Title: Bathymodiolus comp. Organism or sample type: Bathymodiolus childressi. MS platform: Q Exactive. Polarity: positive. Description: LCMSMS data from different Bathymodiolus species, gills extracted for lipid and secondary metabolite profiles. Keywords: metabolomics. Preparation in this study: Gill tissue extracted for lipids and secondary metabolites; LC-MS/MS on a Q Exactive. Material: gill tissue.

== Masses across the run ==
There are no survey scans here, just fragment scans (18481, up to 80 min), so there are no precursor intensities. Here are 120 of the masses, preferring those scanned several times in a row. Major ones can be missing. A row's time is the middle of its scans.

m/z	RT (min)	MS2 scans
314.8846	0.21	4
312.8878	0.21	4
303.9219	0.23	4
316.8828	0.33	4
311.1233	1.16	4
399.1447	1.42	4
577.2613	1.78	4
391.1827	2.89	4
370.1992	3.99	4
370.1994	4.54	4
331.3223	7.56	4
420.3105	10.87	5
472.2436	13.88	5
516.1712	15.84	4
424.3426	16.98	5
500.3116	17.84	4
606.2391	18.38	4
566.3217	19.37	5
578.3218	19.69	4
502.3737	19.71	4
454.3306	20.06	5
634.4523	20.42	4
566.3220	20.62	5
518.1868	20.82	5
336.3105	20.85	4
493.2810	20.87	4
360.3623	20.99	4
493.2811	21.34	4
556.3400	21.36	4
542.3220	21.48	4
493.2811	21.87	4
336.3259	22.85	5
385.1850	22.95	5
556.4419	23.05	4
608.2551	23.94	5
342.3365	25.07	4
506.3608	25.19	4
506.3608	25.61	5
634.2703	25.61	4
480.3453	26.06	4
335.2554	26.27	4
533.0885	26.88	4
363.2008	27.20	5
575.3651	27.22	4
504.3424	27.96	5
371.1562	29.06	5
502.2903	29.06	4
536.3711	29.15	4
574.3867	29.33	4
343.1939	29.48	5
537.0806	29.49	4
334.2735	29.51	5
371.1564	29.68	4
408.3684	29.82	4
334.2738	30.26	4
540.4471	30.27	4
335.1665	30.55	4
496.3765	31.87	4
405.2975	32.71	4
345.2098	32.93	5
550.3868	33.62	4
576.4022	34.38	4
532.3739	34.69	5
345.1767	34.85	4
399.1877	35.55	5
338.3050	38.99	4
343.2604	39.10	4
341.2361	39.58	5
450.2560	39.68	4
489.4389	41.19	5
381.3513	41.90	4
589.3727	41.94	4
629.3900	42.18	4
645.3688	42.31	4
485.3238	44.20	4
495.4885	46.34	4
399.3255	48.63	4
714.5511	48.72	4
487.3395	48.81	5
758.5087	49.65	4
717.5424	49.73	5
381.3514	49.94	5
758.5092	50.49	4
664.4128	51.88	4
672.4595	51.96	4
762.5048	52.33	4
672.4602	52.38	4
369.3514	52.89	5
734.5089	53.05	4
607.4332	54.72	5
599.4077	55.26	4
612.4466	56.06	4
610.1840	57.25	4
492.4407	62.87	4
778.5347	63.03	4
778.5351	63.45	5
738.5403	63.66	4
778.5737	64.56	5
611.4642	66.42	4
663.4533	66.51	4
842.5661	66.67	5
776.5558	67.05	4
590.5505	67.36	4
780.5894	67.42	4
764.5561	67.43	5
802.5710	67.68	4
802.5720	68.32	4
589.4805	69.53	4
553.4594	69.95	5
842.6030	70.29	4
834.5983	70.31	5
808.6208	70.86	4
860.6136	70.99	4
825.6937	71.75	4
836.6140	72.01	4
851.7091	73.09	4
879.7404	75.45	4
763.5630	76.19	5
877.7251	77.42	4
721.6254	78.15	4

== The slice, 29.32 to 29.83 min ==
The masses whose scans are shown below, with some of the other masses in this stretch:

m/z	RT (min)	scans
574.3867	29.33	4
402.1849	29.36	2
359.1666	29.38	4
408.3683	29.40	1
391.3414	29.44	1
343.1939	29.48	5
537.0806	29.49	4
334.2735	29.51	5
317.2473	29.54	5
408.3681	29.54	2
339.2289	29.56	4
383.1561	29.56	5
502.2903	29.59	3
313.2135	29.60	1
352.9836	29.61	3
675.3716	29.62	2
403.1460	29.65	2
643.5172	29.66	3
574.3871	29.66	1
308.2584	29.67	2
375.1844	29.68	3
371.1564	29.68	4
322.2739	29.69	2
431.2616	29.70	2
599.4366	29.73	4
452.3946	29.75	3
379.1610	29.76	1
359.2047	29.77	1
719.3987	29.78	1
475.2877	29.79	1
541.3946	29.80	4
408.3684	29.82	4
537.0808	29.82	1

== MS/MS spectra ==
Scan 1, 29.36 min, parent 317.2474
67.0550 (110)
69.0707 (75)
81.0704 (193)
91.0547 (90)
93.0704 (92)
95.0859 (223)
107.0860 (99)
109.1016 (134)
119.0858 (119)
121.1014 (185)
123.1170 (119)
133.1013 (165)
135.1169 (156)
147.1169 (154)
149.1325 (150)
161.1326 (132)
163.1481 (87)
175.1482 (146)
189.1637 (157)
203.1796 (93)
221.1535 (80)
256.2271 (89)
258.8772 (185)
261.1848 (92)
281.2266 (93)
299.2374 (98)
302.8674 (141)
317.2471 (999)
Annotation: Composition C21H33O2+; not identified further.
Assigned peaks: m/z 317.2471 C21H33O2+ (precursor); m/z 299.2374 C21H31O+ loss of H2O; m/z 281.2266 C21H29+ loss of 2 H2O; m/z 261.1848 C17H25O2+ loss of C4H8; m/z 221.1535 C14H21O2+ loss of C7H12; m/z 203.1796 C15H23+; m/z 189.1637 C14H21+; m/z 175.1482 C13H19+; m/z 163.1481 C12H19+; m/z 161.1326 C12H17+; m/z 149.1325 C11H17+; m/z 147.1169 C11H15+; m/z 135.1169 C10H15+; m/z 133.1013 C10H13+; m/z 123.1170 C9H15+; m/z 121.1014 C9H13+; m/z 119.0858 C9H11+; m/z 109.1016 C8H13+; m/z 107.0860 C8H11+; m/z 95.0859 C7H11+; m/z 93.0704 C7H9+; m/z 91.0547 C7H7+; m/z 81.0704 C6H9+; m/z 69.0707 C5H9+; m/z 67.0550 C5H7+

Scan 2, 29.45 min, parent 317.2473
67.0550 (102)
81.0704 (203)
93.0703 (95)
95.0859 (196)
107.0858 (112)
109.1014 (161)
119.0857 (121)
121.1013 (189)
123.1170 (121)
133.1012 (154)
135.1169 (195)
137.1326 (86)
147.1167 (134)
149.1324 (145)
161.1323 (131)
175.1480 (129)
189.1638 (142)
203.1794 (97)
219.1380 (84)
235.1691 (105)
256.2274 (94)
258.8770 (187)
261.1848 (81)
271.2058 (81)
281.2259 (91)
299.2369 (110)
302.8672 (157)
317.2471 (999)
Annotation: Composition C21H33O2+; not identified further.
Assigned peaks: m/z 317.2471 C21H33O2+ (precursor); m/z 271.2058 C19H27O+ loss of C2H6O; m/z 235.1691 C15H23O2+ loss of C6H10; m/z 219.1380 C14H19O2+ loss of C7H14; m/z 203.1794 C15H23+; m/z 189.1638 C14H21+; m/z 175.1480 C13H19+; m/z 161.1323 C12H17+; m/z 149.1324 C11H17+; m/z 147.1167 C11H15+; m/z 137.1326 C10H17+; m/z 135.1169 C10H15+; m/z 133.1012 C10H13+; m/z 123.1170 C9H15+; m/z 121.1013 C9H13+; m/z 119.0857 C9H11+; m/z 109.1014 C8H13+; m/z 107.0858 C8H11+; m/z 95.0859 C7H11+; m/z 93.0703 C7H9+; m/z 81.0704 C6H9+; m/z 67.0550 C5H7+

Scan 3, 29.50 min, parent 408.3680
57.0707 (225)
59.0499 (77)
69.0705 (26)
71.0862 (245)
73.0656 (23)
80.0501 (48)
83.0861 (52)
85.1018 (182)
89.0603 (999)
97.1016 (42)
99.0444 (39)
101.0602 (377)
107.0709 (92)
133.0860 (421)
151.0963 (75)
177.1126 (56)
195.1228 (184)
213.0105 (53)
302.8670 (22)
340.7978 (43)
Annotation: C22H50NO5+; most likely C22H46O5 as [M+NH4]+. No structure assigned. Likely class: Organooxygen compounds.
Assigned peaks: m/z 195.1228 C8H19O5+; m/z 151.0963 C6H15O4+; m/z 107.0709 C4H11O3+; m/z 101.0602 C5H9O2+; m/z 97.1016 C7H13+; m/z 85.1018 C6H13+; m/z 83.0861 C6H11+; m/z 71.0862 C5H11+; m/z 59.0499 C3H7O+; m/z 57.0707 C4H9+
Ranked candidates for C22H46O5 [M+NH4]+: 0.45 2-[2-[2-(2-tetradecoxyethoxy)ethoxy]ethoxy]ethanol, CCCCCCCCCCCCCCOCCOCCOCCOCCO; 0.55 something else

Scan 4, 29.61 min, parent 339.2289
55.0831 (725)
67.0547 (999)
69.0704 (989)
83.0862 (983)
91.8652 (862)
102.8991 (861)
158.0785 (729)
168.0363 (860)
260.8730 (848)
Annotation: Composition C21H32NaO2+; not identified further. Another ion of the same compound would help confirm this.

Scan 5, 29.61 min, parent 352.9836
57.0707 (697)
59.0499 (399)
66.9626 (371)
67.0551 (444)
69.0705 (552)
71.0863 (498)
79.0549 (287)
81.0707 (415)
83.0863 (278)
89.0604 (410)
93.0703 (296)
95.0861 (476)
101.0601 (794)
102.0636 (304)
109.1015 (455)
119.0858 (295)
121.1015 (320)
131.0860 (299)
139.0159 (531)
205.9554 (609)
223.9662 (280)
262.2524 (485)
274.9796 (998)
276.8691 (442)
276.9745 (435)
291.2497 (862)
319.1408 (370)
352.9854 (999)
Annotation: Low-mass fragments fit 131.0860 C10H11+, 121.1015 C9H13+, 119.0858 C9H11+, 109.1015 C8H13+, 101.0601 C5H9O2+, 95.0861 C7H11+, 93.0703 C7H9+, 89.0604 C4H9O2+, 83.0863 C6H11+, 81.0707 C6H9+, 79.0549 C6H7+, 71.0863 C5H11+, 69.0705 C5H9+. Formula: undetermined. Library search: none.

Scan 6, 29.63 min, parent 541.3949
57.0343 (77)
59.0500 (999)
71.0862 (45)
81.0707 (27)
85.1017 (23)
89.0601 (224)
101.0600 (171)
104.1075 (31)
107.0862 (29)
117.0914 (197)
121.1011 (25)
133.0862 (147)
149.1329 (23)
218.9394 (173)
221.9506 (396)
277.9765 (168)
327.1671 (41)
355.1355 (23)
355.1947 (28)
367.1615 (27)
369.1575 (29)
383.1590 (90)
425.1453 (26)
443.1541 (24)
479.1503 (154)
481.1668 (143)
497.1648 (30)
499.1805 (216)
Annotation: Tentatively PPG (9), CC(O)COC(C)COC(C)COC(C)COC(C)COC(C)COC(C)COC(C)COC(C)CO (C27H56O10, [M+H]+). Likely class: Organooxygen compounds. This scan alone may not settle the call.
Assigned peaks: m/z 327.1671 C13H27O9+; m/z 133.0862 C6H13O3+; m/z 117.0914 C6H13O2+; m/z 101.0600 C5H9O2+; m/z 89.0601 C4H9O2+; m/z 71.0862 C5H11+; m/z 59.0500 C3H7O+; m/z 57.0343 C3H5O+
Ranked candidates for C27H56O10 [M+H]+: 0.68 PPG (9), CC(O)COC(C)COC(C)COC(C)COC(C)COC(C)COC(C)COC(C)COC(C)CO; 0.32 something else

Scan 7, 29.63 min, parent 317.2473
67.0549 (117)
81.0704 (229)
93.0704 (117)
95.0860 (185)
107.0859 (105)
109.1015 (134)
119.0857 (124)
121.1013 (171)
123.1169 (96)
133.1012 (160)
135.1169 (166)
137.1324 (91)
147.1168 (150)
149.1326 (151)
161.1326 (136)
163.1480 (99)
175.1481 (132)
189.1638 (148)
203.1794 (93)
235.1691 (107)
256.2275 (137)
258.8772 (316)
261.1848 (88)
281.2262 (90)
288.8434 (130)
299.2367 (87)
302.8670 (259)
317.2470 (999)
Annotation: Composition C21H33O2+; not identified further.
Assigned peaks: m/z 317.2470 C21H33O2+ (precursor); m/z 235.1691 C15H23O2+ loss of C6H10; m/z 203.1794 C15H23+; m/z 189.1638 C14H21+; m/z 175.1481 C13H19+; m/z 163.1480 C12H19+; m/z 161.1326 C12H17+; m/z 149.1326 C11H17+; m/z 147.1168 C11H15+; m/z 137.1324 C10H17+; m/z 135.1169 C10H15+; m/z 133.1012 C10H13+; m/z 123.1169 C9H15+; m/z 121.1013 C9H13+; m/z 119.0857 C9H11+; m/z 109.1015 C8H13+; m/z 107.0859 C8H11+; m/z 95.0860 C7H11+; m/z 93.0704 C7H9+; m/z 81.0704 C6H9+; m/z 67.0549 C5H7+

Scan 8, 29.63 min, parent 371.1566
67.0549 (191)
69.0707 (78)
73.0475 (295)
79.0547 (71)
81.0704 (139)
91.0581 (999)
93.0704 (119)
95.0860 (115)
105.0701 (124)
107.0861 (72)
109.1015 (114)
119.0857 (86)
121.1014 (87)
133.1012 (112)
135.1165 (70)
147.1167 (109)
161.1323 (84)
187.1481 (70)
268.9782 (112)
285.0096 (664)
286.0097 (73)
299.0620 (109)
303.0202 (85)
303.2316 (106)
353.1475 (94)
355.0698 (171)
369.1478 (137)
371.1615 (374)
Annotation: Low-mass fragments fit 133.1012 C10H13+, 121.1014 C9H13+, 119.0857 C9H11+, 109.1015 C8H13+, 107.0861 C8H11+, 105.0701 C8H9+, 95.0860 C7H11+, 93.0704 C7H9+, 81.0704 C6H9+, 79.0547 C6H7+, 69.0707 C5H9+, 67.0549 C5H7+. Formula: undetermined. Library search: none.

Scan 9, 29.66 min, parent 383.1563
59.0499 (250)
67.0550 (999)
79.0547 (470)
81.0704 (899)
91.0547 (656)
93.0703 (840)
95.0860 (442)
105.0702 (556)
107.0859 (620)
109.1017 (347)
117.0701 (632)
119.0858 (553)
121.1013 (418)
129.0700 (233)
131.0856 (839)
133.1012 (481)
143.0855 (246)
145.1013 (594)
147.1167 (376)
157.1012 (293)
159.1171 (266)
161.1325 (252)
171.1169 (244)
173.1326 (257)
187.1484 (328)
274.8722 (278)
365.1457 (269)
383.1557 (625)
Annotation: Ranked ion formulas (unconfirmed): C16H23N4O7+ 0.69; C27H24Cl+ 0.28. If right, neutral C16H22N4O7, [M+H]+. If C16H23N4O7+: assigned product ions: 365.1457 C16H21N4O6+, 187.1484 C14H19+, 173.1326 C13H17+, 171.1169 C13H15+, 161.1325 C12H17+, 159.1171 C12H15+, 157.1012 C12H13+, 147.1167 C11H15+, 145.1013 C11H13+, 143.0855 C11H11+, 133.1012 C10H13+, 131.0856 C10H11+, 129.0700 C10H9+, 121.1013 C9H13+, 119.0858 C9H11+, 117.0701 C9H9+, 109.1017 C8H13+, 107.0859 C8H11+, 105.0702 C8H9+, 95.0860 C7H11+, 93.0703 C7H9+, 91.0547 C7H7+, 81.0704 C6H9+, 79.0547 C6H7+, 67.0550 C5H7+, 59.0499 C3H7O+. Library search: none.

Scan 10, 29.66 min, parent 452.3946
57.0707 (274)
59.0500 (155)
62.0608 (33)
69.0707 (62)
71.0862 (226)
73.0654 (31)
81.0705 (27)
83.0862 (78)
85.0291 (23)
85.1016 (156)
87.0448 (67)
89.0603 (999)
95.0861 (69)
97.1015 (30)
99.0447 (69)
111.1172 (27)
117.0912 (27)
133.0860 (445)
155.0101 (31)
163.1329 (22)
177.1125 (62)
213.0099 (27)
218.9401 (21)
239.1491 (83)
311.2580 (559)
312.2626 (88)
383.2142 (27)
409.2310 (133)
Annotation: C24H54NO6+; most likely C24H50O6 as [M+NH4]+. No structure assigned.
Assigned peaks: m/z 239.1491 C10H23O6+; m/z 99.0447 C5H7O2+; m/z 95.0861 C7H11+; m/z 87.0448 C4H7O2+; m/z 85.1016 C6H13+; m/z 83.0862 C6H11+; m/z 71.0862 C5H11+; m/z 69.0707 C5H9+; m/z 59.0500 C3H7O+; m/z 57.0707 C4H9+
Ranked candidates for C24H50O6 [M+NH4]+: 0.43 CCCCCCCCCCCCCCOCCOCCOCCOCCOCCO; 0.57 something else

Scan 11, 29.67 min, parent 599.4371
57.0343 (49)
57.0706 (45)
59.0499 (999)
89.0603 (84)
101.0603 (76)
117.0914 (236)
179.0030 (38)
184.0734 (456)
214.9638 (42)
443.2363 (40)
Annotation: Low-mass fragments fit 117.0914 C6H13O2+, 101.0603 C5H9O2+, 89.0603 C4H9O2+. Formula: undetermined. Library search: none.

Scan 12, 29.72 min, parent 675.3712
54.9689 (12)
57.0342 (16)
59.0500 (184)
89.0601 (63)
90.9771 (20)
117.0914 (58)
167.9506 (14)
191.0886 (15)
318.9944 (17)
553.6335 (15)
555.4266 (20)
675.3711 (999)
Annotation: Low-mass fragments fit 117.0914 C6H13O2+, 89.0601 C4H9O2+, 57.0342 C3H5O+. Formula: undetermined. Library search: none.

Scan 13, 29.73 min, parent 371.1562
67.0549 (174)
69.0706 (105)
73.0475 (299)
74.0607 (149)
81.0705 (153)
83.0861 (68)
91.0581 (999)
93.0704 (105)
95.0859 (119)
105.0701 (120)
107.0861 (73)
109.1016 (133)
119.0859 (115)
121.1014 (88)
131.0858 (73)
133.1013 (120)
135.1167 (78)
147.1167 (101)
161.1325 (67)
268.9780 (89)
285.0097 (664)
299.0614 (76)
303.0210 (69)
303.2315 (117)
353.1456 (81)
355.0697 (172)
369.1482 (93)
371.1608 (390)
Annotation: Low-mass fragments fit 133.1013 C10H13+, 131.0858 C10H11+, 121.1014 C9H13+, 119.0859 C9H11+, 109.1016 C8H13+, 107.0861 C8H11+, 105.0701 C8H9+, 95.0859 C7H11+, 93.0704 C7H9+, 83.0861 C6H11+, 81.0705 C6H9+, 74.0607 C3H8NO+, 69.0706 C5H9+, 67.0549 C5H7+. Formula: undetermined. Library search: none.

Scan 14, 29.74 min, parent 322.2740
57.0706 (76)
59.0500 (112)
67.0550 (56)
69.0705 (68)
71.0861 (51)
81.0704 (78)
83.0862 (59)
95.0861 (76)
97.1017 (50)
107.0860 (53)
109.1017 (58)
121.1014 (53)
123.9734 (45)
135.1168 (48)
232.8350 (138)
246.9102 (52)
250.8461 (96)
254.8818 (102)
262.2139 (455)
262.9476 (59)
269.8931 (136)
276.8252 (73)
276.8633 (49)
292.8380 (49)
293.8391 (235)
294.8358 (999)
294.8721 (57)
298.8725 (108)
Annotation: C20H36NO2+; most likely C20H32O2 as [M+NH4]+. No structure assigned. Much of the strong signal is not assigned to this ion.

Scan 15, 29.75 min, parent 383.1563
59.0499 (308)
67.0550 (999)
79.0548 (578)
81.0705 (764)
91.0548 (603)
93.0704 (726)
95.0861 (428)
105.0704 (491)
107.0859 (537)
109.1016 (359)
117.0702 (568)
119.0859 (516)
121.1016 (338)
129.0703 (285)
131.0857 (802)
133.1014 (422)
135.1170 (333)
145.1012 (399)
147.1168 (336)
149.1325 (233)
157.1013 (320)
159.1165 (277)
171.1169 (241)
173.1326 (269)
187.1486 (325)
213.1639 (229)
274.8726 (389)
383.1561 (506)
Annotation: Ranked ion formulas (unconfirmed): C16H23N4O7+ 0.62; C27H24Cl+ 0.22. If right, neutral C16H22N4O7, [M+H]+. If C16H23N4O7+: assigned ions: 187.1486 C14H19+, 173.1326 C13H17+, 171.1169 C13H15+, 159.1165 C12H15+, 157.1013 C12H13+, 149.1325 C11H17+, 147.1168 C11H15+, 145.1012 C11H13+, 135.1170 C10H15+, 133.1014 C10H13+, 131.0857 C10H11+, 129.0703 C10H9+, 121.1016 C9H13+, 119.0859 C9H11+, 117.0702 C9H9+, 109.1016 C8H13+, 107.0859 C8H11+, 105.0704 C8H9+, 95.0861 C7H11+, 93.0704 C7H9+, 91.0548 C7H7+, 81.0705 C6H9+, 79.0548 C6H7+, 67.0550 C5H7+, 59.0499 C3H7O+. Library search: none.

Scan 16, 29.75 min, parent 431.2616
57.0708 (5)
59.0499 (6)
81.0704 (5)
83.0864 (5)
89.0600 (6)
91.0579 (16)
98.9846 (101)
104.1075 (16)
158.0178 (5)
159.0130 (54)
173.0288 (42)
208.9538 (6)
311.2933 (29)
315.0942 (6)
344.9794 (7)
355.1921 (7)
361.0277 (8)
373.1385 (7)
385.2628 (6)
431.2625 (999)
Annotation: Best ion formula, uncertain: C20H40NaO8+. Another ion of the same compound would help confirm this.

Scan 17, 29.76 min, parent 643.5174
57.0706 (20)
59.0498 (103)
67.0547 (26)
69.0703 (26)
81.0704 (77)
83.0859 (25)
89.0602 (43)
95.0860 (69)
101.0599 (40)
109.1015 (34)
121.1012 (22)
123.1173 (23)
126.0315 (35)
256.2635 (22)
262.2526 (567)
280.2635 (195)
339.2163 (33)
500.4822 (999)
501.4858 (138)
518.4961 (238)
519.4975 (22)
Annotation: Composition C36H72N2O5P+; not identified further.

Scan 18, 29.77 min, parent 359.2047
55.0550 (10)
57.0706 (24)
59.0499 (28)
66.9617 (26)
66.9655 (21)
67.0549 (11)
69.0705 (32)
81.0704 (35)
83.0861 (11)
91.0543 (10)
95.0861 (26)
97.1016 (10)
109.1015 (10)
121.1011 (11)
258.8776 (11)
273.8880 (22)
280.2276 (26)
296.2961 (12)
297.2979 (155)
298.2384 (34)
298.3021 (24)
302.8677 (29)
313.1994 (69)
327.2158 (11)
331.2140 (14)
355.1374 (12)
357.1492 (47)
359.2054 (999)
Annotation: Neutral losses: CH2O2 to 313.1994. Low-mass fragments fit 121.1011 C9H13+, 109.1015 C8H13+, 97.1016 C7H13+, 95.0861 C7H11+, 91.0543 C7H7+, 83.0861 C6H11+, 81.0704 C6H9+, 69.0705 C5H9+, 67.0549 C5H7+, 59.0499 C3H7O+. Formula: undetermined. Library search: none.

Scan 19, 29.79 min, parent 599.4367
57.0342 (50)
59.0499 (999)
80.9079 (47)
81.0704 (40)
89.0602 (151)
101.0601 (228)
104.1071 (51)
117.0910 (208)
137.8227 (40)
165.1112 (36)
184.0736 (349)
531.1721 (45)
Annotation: Low-mass fragments fit 117.0910 C6H13O2+, 104.1071 C5H14NO+, 101.0601 C5H9O2+, 89.0602 C4H9O2+. Formula: undetermined. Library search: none.

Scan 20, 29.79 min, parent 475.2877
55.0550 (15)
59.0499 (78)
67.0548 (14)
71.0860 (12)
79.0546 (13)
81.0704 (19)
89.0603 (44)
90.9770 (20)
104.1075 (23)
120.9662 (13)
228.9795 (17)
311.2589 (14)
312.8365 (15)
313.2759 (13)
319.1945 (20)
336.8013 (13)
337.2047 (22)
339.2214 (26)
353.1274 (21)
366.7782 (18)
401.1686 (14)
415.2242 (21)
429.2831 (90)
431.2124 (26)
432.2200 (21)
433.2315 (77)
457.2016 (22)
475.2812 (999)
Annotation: Neutral losses: CH2O2 to 429.2831. Low-mass fragments fit 104.1075 C5H14NO+, 89.0603 C4H9O2+, 81.0704 C6H9+, 79.0546 C6H7+, 71.0860 C5H11+, 67.0548 C5H7+, 59.0499 C3H7O+, 55.0550 C4H7+. Formula: undetermined. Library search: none.

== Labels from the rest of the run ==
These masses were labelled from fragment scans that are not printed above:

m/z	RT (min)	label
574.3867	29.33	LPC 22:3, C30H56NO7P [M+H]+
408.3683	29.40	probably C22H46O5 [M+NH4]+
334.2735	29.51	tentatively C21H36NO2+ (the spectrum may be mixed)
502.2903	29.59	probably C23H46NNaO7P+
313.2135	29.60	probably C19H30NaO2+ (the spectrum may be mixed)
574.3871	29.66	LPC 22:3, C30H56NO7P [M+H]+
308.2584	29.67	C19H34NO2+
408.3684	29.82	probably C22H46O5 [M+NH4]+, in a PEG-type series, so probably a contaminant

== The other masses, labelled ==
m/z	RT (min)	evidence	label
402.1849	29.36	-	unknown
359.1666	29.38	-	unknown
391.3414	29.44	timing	probably [M+H]+ of the molecule that gives 408.3683 (C22H46O5)
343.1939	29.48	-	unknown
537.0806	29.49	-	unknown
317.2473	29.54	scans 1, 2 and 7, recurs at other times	C21H33O2+ (perhaps background, or a peak's tail)
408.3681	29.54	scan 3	probably C22H46O5 [M+NH4]+, in a PEG-type series, so probably a contaminant
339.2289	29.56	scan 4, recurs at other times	probably C21H32NaO2+ (perhaps background, or a peak's tail)
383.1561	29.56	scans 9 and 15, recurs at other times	unknown (perhaps background, or a peak's tail)
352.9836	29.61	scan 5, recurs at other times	unknown (perhaps background, or a peak's tail)
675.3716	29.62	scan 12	unknown
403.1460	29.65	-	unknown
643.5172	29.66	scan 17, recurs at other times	probably C36H72N2O5P+ (perhaps background, or a peak's tail)
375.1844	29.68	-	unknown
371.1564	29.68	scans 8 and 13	unknown
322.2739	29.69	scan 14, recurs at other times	probably C20H32O2 [M+NH4]+ (the spectrum may be mixed) (perhaps background, or a peak's tail)
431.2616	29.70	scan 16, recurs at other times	tentatively C20H40NaO8+ (perhaps background, or a peak's tail)
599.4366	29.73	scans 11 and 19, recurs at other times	unknown (perhaps background, or a peak's tail)
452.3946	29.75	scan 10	probably C24H50O6 [M+NH4]+, in a PEG-type series, so probably a contaminant
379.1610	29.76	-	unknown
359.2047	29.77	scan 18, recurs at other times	unknown (perhaps background, or a peak's tail)
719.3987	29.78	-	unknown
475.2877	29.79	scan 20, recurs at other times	unknown (perhaps background, or a peak's tail)
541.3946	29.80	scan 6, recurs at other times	tentatively PPG (9), C27H56O10 [M+H]+, usually a lab contaminant (perhaps background, or a peak's tail)
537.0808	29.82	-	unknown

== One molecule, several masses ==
- At 29.40 min, 2 masses probably come from one molecule, C22H46O5: 408.3683 [M+NH4]+ and 391.3414 [M+H]+.